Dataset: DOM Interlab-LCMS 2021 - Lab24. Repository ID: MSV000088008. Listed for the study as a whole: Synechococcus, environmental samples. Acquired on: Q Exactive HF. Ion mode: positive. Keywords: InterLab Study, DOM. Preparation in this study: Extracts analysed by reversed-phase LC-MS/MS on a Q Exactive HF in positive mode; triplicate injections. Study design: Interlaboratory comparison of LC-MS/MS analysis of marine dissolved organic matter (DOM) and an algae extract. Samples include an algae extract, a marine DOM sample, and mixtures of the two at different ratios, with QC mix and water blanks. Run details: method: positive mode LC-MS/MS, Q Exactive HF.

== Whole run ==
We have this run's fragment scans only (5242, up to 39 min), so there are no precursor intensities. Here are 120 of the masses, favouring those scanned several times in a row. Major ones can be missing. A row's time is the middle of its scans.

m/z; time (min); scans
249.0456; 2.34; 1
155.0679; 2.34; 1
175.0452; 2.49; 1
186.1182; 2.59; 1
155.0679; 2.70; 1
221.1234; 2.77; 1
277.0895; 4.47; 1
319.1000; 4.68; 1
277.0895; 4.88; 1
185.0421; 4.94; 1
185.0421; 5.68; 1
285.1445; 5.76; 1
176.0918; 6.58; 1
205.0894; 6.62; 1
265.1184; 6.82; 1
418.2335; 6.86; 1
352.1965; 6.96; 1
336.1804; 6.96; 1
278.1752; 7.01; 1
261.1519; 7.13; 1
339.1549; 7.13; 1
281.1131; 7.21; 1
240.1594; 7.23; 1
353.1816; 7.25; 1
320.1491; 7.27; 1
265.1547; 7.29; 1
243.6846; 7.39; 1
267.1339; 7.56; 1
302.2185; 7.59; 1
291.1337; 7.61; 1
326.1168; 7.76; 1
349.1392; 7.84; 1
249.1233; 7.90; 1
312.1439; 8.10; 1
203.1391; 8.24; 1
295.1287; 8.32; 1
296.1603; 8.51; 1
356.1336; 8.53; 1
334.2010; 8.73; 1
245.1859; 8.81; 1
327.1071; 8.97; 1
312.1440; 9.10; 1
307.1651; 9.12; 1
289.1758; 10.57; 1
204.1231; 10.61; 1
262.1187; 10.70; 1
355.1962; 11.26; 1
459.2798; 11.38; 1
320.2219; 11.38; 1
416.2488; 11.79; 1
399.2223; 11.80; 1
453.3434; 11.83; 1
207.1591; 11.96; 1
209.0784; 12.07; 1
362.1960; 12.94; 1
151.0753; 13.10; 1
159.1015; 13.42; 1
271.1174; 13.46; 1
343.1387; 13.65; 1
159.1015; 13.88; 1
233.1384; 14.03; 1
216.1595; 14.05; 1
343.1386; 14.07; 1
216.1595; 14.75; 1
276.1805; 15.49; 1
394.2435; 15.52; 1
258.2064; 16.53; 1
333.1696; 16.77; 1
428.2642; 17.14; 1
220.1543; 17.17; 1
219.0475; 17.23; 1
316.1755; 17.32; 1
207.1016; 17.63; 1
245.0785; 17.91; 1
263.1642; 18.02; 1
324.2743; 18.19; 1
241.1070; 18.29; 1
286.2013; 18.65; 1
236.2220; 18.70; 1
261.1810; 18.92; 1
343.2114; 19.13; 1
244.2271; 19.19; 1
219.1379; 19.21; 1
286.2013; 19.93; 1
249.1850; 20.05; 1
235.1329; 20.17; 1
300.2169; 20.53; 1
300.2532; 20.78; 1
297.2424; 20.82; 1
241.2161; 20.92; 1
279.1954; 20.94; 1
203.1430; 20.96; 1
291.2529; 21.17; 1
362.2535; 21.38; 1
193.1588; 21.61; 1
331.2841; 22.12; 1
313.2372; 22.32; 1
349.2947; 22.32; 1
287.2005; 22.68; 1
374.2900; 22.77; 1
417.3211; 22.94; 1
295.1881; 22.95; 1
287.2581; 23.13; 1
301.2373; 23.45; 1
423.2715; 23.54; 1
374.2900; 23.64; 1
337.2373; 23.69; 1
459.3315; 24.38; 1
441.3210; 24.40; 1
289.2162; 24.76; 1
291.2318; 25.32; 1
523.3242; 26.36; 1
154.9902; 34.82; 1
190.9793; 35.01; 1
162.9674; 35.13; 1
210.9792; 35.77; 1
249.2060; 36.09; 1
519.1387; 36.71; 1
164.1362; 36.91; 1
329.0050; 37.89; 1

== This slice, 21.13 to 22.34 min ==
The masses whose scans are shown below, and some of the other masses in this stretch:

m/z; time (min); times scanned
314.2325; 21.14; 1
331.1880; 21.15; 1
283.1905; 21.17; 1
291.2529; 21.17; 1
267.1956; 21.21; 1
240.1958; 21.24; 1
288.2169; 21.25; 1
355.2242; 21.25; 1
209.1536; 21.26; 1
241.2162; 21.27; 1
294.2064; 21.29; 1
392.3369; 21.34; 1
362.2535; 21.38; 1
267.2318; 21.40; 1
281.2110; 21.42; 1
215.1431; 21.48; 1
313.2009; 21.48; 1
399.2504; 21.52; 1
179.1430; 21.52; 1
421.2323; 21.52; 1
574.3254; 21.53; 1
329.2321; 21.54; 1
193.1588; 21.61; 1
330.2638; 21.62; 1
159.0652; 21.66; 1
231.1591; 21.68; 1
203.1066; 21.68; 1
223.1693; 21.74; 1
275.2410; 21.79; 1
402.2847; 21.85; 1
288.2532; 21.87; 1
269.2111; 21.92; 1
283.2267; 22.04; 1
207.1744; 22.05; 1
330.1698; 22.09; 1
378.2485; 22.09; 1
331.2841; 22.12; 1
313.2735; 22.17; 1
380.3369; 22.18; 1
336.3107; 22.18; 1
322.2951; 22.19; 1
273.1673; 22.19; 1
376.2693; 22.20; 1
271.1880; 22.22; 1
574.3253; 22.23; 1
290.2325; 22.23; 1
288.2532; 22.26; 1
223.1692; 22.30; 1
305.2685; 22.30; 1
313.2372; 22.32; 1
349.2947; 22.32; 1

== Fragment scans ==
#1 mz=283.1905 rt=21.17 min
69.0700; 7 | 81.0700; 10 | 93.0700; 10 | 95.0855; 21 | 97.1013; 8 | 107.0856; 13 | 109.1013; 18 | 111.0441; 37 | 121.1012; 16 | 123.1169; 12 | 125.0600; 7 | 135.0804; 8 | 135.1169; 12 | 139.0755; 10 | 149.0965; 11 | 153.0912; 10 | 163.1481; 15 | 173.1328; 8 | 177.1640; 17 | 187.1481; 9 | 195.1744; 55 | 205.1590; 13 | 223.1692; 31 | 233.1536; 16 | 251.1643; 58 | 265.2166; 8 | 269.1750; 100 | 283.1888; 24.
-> Composition C16H27O4+; not identified further.
Assigned peaks: 69.0700 C5H9+; 81.0700 C6H9+; 93.0700 C7H9+; 95.0855 C7H11+; 97.1013 C7H13+; 107.0856 C8H11+; 109.1013 C8H13+; 111.0441 C6H7O2+; 121.1012 C9H13+; 123.1169 C9H15+; 125.0600 C7H9O2+; 135.0804 C9H11O+; 135.1169 C10H15+; 139.0755 C8H11O2+; 149.0965 C10H13O+; 153.0912 C9H13O2+; 163.1481 C12H19+; 173.1328 C13H17+; 177.1640 C13H21+; 187.1481 C14H19+; 195.1744 C13H23O+ loss of C3H4O3; 205.1590 C14H21O+ loss of C2H6O3; 223.1692 C14H23O2+ loss of C2H4O2; 233.1536 C15H21O2+; 251.1643 C15H23O3+ loss of CH4O; 269.1750 C15H25O4+ loss of CH2; 283.1888 precursor

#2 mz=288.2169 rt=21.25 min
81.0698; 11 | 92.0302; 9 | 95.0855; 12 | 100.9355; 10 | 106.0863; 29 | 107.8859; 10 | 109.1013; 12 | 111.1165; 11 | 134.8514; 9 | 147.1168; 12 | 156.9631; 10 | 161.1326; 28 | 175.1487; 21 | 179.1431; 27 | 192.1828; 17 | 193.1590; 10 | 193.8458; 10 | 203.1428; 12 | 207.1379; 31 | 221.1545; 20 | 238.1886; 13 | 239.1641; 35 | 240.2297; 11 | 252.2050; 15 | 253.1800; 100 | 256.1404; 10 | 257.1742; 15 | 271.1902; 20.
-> Composition C15H30NO4+; not identified further.
Assigned peaks: 81.0698 C6H9+; 95.0855 C7H11+; 109.1013 C8H13+; 111.1165 C8H15+; 147.1168 C11H15+; 161.1326 C12H17+; 175.1487 C13H19+; 179.1431 C12H19O+; 193.1590 C13H21O+; 203.1428 C14H19O+; 207.1379 C13H19O2+; 221.1545 C14H21O2+; 239.1641 C14H23O3+; 253.1800 C15H25O3+ loss of H2O + NH3; 257.1742 C14H25O4+ loss of CH5N; 271.1902 C15H27O4+ loss of NH3

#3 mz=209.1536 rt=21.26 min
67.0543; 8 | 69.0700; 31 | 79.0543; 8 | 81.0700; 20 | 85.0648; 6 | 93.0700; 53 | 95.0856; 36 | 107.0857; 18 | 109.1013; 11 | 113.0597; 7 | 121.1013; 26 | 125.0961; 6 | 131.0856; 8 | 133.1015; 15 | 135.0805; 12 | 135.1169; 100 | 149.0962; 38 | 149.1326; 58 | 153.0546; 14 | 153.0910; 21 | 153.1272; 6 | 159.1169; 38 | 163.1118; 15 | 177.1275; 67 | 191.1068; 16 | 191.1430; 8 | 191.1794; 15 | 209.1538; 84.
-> Composition C13H21O2+; not identified further. May be an in-source fragment.
Assigned peaks: 67.0543 C5H7+; 69.0700 C5H9+; 79.0543 C6H7+; 81.0700 C6H9+; 85.0648 C5H9O+; 93.0700 C7H9+; 95.0856 C7H11+; 107.0857 C8H11+; 109.1013 C8H13+; 113.0597 C6H9O2+ loss of C7H12; 121.1013 C9H13+ loss of C4H8O2; 125.0961 C8H13O+ loss of C5H8O; 131.0856 C10H11+; 133.1015 C10H13+ loss of C3H8O2; 135.0805 C9H11O+ loss of C4H10O; 135.1169 C10H15+ loss of C3H6O2; 149.0962 C10H13O+ loss of C3H8O; 149.1326 C11H17+ loss of C2H4O2; 153.0910 C9H13O2+ loss of C4H8; 153.1272 C10H17O+ loss of C3H4O; 159.1169 C12H15+; 163.1118 C11H15O+ loss of C2H6O; 177.1275 C12H17O+ loss of CH4O; 191.1430 C13H19O+ loss of H2O; 209.1538 precursor

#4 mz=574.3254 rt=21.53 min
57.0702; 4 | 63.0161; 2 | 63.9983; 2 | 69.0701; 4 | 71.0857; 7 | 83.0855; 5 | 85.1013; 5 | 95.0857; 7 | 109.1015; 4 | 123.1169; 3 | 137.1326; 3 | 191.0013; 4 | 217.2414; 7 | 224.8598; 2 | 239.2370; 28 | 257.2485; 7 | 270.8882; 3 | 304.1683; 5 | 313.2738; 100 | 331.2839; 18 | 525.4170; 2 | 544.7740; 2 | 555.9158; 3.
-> Tentatively the lipid SQMG 16:0 (C25H48O11S, [M+NH4]+).
Assigned peaks: 69.0701 C5H9+; 71.0857 C5H11+; 83.0855 C6H11+; 85.1013 C6H13+; 95.0857 C7H11+; 109.1015 C8H13+; 239.2370 C16H31O+; 257.2485 C16H33O2+; 313.2738 C19H37O3+; 331.2839 C19H39O4+

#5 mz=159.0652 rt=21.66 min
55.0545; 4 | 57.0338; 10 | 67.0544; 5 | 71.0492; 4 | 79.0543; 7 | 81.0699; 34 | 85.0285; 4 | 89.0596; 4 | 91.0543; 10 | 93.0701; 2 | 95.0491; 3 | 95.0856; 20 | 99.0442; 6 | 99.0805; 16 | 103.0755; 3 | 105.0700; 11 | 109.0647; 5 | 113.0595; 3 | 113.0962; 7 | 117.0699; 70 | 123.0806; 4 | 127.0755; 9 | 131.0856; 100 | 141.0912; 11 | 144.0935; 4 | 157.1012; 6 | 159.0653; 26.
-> Likely formula C7H10O4 ([M+H]+, ion C7H11O4+).

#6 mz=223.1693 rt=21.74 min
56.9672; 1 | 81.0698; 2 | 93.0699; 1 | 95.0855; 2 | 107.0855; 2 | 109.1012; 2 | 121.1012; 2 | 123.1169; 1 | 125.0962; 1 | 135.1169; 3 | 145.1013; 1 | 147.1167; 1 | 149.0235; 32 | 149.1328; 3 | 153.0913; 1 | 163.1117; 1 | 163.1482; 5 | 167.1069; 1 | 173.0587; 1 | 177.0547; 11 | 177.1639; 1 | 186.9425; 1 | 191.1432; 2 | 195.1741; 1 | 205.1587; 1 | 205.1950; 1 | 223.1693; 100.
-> Composition C14H23O2+; not identified further.

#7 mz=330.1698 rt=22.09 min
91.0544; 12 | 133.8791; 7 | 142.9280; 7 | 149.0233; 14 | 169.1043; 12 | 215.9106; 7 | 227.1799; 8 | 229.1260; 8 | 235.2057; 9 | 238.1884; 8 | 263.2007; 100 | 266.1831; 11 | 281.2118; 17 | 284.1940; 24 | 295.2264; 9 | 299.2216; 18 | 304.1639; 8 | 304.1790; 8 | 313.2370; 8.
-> Composition C19H24NO4+; not identified further. This scan alone may not settle the call. Some main peaks are unassigned, so the spectrum may be mixed.

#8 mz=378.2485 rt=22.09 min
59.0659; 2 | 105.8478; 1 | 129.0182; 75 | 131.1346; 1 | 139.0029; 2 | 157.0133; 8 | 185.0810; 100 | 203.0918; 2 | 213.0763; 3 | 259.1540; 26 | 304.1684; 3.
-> [M+NH4]+ of C18H32O7, probably Tributyl citrate, CCCCOC(=O)CC(O)(CC(=O)OCCCC)C(=O)OCCCC.
Structure candidates for C18H32O7 [M+NH4]+, most likely first: 0.71 Tributyl citrate, CCCCOC(=O)CC(O)(CC(=O)OCCCC)C(=O)OCCCC; 0.05 tris(2-methylpropyl) 2-hydroxypropane-1,2,3-tricarboxylate, CC(C)COC(=O)CC(O)(CC(=O)OCC(C)C)C(=O)OCC(C)C; 0.03 dibutyl 2-(1-butylperoxyethenyl)-2-hydroxybutanedioate, C=C(OOCCCC)C(O)(CC(=O)OCCCC)C(=O)OCCCC; 0.21 none of these
Assigned peaks: 129.0182 C5H5O4+; 157.0133 C6H5O5+; 185.0810 C9H13O4+; 259.1540 C13H23O5+

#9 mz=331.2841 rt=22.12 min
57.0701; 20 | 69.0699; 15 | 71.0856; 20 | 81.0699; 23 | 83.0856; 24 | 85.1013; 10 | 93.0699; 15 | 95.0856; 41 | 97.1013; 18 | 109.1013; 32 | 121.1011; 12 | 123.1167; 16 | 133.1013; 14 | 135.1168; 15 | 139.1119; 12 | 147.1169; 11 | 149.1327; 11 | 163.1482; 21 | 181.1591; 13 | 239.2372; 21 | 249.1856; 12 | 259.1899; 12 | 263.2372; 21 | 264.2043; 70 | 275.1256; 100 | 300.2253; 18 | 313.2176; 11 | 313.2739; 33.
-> Likely formula C19H38O4 ([M+H]+, ion C19H39O4+).
Assigned peaks: 57.0701 C4H9+; 69.0699 C5H9+; 71.0856 C5H11+; 81.0699 C6H9+; 83.0856 C6H11+; 85.1013 C6H13+; 93.0699 C7H9+; 95.0856 C7H11+; 97.1013 C7H13+; 109.1013 C8H13+; 121.1011 C9H13+; 123.1167 C9H15+; 133.1013 C10H13+; 135.1168 C10H15+; 139.1119 C9H15O+; 147.1169 C11H15+; 149.1327 C11H17+; 163.1482 C12H19+; 181.1591 C12H21O+; 239.2372 C16H31O+ loss of C3H8O3; 259.1899 C14H27O4+ loss of C5H12; 263.2372 C18H31O+; 313.2739 C19H37O3+ loss of H2O

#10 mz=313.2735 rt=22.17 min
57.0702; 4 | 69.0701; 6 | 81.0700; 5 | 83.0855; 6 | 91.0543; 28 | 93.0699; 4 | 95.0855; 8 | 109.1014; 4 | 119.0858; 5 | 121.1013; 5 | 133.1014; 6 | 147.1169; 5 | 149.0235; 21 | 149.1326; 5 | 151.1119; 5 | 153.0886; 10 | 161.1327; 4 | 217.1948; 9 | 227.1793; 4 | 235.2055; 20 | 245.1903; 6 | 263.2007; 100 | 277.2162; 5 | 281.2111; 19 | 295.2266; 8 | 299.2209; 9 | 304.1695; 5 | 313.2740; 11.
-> Tentative composition C19H37O3+. Another ion of the same compound would help confirm this. Some main peaks are unassigned, so the spectrum may be mixed.

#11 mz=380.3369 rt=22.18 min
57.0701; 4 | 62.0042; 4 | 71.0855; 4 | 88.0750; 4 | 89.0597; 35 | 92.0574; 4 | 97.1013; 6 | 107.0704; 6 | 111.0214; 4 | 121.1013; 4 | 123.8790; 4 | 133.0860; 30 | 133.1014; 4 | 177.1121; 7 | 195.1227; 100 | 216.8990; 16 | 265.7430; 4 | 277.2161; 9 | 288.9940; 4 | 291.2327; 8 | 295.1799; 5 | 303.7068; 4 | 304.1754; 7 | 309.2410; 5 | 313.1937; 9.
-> [M+NH4]+ of C20H42O5; a weak lead is 3,6,9,12-Tetraoxatetracosan-1-ol, CCCCCCCCCCCCOCCOCCOCCOCCO or something close to it.
Assigned peaks: 57.0701 C4H9+; 71.0855 C5H11+; 97.1013 C7H13+; 107.0704 C4H11O3+; 133.1014 C10H13+; 195.1227 C8H19O5+

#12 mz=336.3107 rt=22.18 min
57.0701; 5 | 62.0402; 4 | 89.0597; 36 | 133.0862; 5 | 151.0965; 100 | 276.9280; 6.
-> Likely Triethylene Glycol Monododecyl Ether, CCCCCCCCCCCCOCCOCCOCCO or a close isomer (C18H38O4, [M+NH4]+).
Assigned peaks: 57.0701 C4H9+; 151.0965 C6H15O4+

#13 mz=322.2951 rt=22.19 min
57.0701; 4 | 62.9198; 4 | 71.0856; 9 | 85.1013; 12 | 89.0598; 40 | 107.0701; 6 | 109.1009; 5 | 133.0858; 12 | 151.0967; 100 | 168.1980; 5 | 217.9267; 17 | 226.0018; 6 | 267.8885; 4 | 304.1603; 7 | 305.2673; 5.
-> Likely 2-[2-(2-undecoxyethoxy)ethoxy]ethanol, CCCCCCCCCCCOCCOCCOCCO or a close isomer (C17H36O4, [M+NH4]+).
Assigned peaks: 71.0856 C5H11+; 85.1013 C6H13+; 107.0701 C4H11O3+; 109.1009 C8H13+; 151.0967 C6H15O4+

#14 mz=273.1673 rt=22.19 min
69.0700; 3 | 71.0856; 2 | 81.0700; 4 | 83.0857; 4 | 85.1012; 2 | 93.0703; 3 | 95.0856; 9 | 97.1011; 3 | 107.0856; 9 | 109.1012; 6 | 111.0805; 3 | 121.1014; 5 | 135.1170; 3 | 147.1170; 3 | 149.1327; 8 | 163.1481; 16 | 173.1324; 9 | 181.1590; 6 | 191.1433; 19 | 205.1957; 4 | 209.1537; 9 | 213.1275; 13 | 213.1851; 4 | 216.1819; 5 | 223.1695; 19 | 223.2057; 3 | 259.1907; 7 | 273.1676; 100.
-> Fragments with one fitting formula: 173.1324 C13H17+, 163.1481 C12H19+, 149.1327 C11H17+, 147.1170 C11H15+, 135.1170 C10H15+, 121.1014 C9H13+, 109.1012 C8H13+, 107.0856 C8H11+, 97.1011 C7H13+, 95.0856 C7H11+, 93.0703 C7H9+, 85.1012 C6H13+, 83.0857 C6H11+, 81.0700 C6H9+, 71.0856 C5H11+, 69.0700 C5H9+.

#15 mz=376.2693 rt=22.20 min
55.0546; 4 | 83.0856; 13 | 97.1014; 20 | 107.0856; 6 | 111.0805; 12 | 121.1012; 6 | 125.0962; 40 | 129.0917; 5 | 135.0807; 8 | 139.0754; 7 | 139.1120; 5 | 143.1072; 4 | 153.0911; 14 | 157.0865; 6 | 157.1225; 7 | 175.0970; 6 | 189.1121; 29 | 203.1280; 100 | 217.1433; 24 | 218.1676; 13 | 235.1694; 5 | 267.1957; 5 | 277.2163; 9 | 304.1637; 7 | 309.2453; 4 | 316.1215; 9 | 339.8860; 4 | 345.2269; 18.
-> Likely formula C19H34O6 ([M+NH4]+, ion C19H38NO6+).
Assigned peaks: 83.0856 C6H11+; 97.1014 C7H13+; 107.0856 C8H11+; 111.0805 C7H11O+; 121.1012 C9H13+; 125.0962 C8H13O+; 129.0917 C7H13O2+; 135.0807 C9H11O+; 139.0754 C8H11O2+; 139.1120 C9H15O+; 143.1072 C8H15O2+; 153.0911 C9H13O2+; 157.0865 C8H13O3+; 157.1225 C9H17O2+; 175.0970 C8H15O4+; 189.1121 C9H17O4+; 203.1280 C10H19O4+; 217.1433 C11H21O4+; 267.1957 C16H27O3+; 277.2163 C18H29O2+; 345.2269 C18H33O6+ loss of CH5N

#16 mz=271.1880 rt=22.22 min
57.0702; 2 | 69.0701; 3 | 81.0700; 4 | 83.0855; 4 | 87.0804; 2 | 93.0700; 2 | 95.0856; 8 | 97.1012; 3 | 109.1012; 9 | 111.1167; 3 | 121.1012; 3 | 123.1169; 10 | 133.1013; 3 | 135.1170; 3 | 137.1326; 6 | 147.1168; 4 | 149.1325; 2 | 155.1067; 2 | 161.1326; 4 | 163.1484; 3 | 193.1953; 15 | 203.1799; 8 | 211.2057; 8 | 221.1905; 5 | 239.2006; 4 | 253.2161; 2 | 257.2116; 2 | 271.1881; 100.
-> Fragments with one fitting formula: 87.0804 C5H11O+, 69.0701 C5H9+, 57.0702 C4H9+.

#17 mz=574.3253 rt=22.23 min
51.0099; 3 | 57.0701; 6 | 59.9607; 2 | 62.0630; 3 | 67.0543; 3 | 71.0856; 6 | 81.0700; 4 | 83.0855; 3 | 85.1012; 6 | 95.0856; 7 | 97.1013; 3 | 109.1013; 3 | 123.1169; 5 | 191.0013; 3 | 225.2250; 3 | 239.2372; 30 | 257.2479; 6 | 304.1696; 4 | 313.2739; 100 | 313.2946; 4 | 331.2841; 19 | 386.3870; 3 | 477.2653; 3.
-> Tentatively the lipid SQMG 16:0 (C25H48O11S, [M+NH4]+).
Assigned peaks: 57.0701 C4H9+; 71.0856 C5H11+; 85.1012 C6H13+; 95.0856 C7H11+; 123.1169 C9H15+; 239.2372 C16H31O+; 257.2479 C16H33O2+; 313.2739 C19H37O3+; 331.2841 C19H39O4+

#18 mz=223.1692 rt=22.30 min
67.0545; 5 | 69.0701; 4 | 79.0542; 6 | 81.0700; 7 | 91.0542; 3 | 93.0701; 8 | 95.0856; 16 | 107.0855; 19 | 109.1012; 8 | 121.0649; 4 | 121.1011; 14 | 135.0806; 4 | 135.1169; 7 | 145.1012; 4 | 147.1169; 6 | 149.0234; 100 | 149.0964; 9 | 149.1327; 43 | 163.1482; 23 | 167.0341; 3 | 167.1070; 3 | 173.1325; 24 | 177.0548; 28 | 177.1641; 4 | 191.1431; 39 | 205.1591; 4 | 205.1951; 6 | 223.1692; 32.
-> Composition C14H23O2+; not identified further.
Assigned peaks: 67.0545 C5H7+; 79.0542 C6H7+; 81.0700 C6H9+; 93.0701 C7H9+; 95.0856 C7H11+; 107.0855 C8H11+; 109.1012 C8H13+; 121.0649 C8H9O+; 121.1011 C9H13+; 135.0806 C9H11O+ loss of C5H12O; 135.1169 C10H15+ loss of C4H8O2; 147.1169 C11H15+ loss of C3H8O2; 149.0964 C10H13O+ loss of C4H10O; 149.1327 C11H17+ loss of C3H6O2; 163.1482 C12H19+ loss of C2H4O2; 173.1325 C13H17+; 177.1641 C13H21+ loss of CH2O2; 191.1431 C13H19O+ loss of CH4O; 205.1591 C14H21O+ loss of H2O; 223.1692 precursor

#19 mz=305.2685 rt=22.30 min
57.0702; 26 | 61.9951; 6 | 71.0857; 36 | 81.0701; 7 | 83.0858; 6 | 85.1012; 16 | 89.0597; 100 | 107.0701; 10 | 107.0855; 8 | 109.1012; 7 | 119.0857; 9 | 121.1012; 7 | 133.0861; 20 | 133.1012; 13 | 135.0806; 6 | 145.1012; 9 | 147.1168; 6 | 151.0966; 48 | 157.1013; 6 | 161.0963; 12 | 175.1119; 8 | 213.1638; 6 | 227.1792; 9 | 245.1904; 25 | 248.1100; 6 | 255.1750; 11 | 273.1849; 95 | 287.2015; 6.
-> [M+H]+ of C17H36O4; a weak lead is 2-[2-(2-undecoxyethoxy)ethoxy]ethanol, CCCCCCCCCCCOCCOCCOCCO or something close to it.
Structure candidates for C17H36O4 [M+H]+, most likely first: 0.42 2-[2-(2-undecoxyethoxy)ethoxy]ethanol, CCCCCCCCCCCOCCOCCOCCO; 0.58 none of these
Assigned peaks: 57.0702 C4H9+; 71.0857 C5H11+; 81.0701 C6H9+; 83.0858 C6H11+; 85.1012 C6H13+; 107.0701 C4H11O3+; 107.0855 C8H11+; 109.1012 C8H13+; 119.0857 C9H11+; 121.1012 C9H13+; 133.1012 C10H13+; 147.1168 C11H15+; 151.0966 C6H15O4+

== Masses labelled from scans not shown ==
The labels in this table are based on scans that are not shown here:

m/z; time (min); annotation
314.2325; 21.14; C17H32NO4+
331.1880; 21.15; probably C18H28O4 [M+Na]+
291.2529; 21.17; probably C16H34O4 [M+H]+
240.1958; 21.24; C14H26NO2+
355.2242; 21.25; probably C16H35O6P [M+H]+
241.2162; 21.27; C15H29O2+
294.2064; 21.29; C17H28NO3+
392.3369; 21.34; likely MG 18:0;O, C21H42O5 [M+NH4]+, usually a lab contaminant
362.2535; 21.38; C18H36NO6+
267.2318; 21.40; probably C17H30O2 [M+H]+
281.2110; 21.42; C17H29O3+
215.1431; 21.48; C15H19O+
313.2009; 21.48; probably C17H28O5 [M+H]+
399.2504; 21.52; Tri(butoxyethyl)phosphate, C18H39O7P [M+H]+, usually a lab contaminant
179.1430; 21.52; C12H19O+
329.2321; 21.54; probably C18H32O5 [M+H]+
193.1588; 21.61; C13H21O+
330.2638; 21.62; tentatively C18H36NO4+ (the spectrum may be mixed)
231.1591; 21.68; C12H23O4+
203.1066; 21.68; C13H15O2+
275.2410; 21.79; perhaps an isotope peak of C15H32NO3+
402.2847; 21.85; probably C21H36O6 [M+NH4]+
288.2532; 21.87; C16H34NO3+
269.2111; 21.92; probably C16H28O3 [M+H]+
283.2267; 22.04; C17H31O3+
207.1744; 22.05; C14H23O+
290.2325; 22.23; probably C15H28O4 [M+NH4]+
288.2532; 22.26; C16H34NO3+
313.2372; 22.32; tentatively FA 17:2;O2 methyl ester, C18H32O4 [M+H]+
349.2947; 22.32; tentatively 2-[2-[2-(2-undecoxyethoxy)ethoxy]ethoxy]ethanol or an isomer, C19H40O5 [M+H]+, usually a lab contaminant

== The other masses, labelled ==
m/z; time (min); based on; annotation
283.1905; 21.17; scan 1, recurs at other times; C16H27O4+ (perhaps background, or a peak's tail)
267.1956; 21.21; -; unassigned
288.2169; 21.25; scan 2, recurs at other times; C15H30NO4+ (perhaps background, or a peak's tail)
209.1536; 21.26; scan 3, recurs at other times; C13H21O2+ (perhaps background, or a peak's tail)
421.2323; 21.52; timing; probably [M+Na]+ of the molecule that gives 399.2504 (Tri(butoxyethyl)phosphate), usually a lab contaminant
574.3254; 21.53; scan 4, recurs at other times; tentatively SQMG 16:0, C25H48O11S [M+NH4]+ (perhaps background, or a peak's tail)
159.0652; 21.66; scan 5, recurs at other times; probably C7H10O4 [M+H]+ (perhaps background, or a peak's tail)
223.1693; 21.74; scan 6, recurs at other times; probably C14H23O2+ (perhaps background, or a peak's tail)
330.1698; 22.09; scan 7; probably C19H24NO4+ (the spectrum may be mixed)
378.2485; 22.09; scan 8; likely Tributyl citrate, C18H32O7 [M+NH4]+, usually a lab contaminant
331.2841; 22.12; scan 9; probably C19H38O4 [M+H]+
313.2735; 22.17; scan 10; tentatively C19H37O3+ (the spectrum may be mixed)
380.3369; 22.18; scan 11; tentatively 3,6,9,12-Tetraoxatetracosan-1-ol or an isomer, C20H42O5 [M+NH4]+, usually a lab contaminant
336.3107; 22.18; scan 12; likely Triethylene Glycol Monododecyl Ether or an isomer, C18H38O4 [M+NH4]+, usually a lab contaminant
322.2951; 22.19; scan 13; likely 2-[2-(2-undecoxyethoxy)ethoxy]ethanol or an isomer, C17H36O4 [M+NH4]+, usually a lab contaminant
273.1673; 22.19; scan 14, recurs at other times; unassigned (perhaps background, or a peak's tail)
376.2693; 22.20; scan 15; probably C19H34O6 [M+NH4]+
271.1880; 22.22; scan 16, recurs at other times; unassigned (perhaps background, or a peak's tail)
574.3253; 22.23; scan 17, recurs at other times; tentatively SQMG 16:0, C25H48O11S [M+NH4]+ (perhaps background, or a peak's tail)
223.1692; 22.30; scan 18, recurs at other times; C14H23O2+ (perhaps background, or a peak's tail)
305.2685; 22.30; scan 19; tentatively 2-[2-(2-undecoxyethoxy)ethoxy]ethanol or an isomer, C17H36O4 [M+H]+, usually a lab contaminant

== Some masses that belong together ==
- At 21.52 min, 2 masses probably come from one molecule, Tri(butoxyethyl)phosphate (C18H39O7P), usually a lab contaminant: 399.2504 [M+H]+ and 421.2323 [M+Na]+.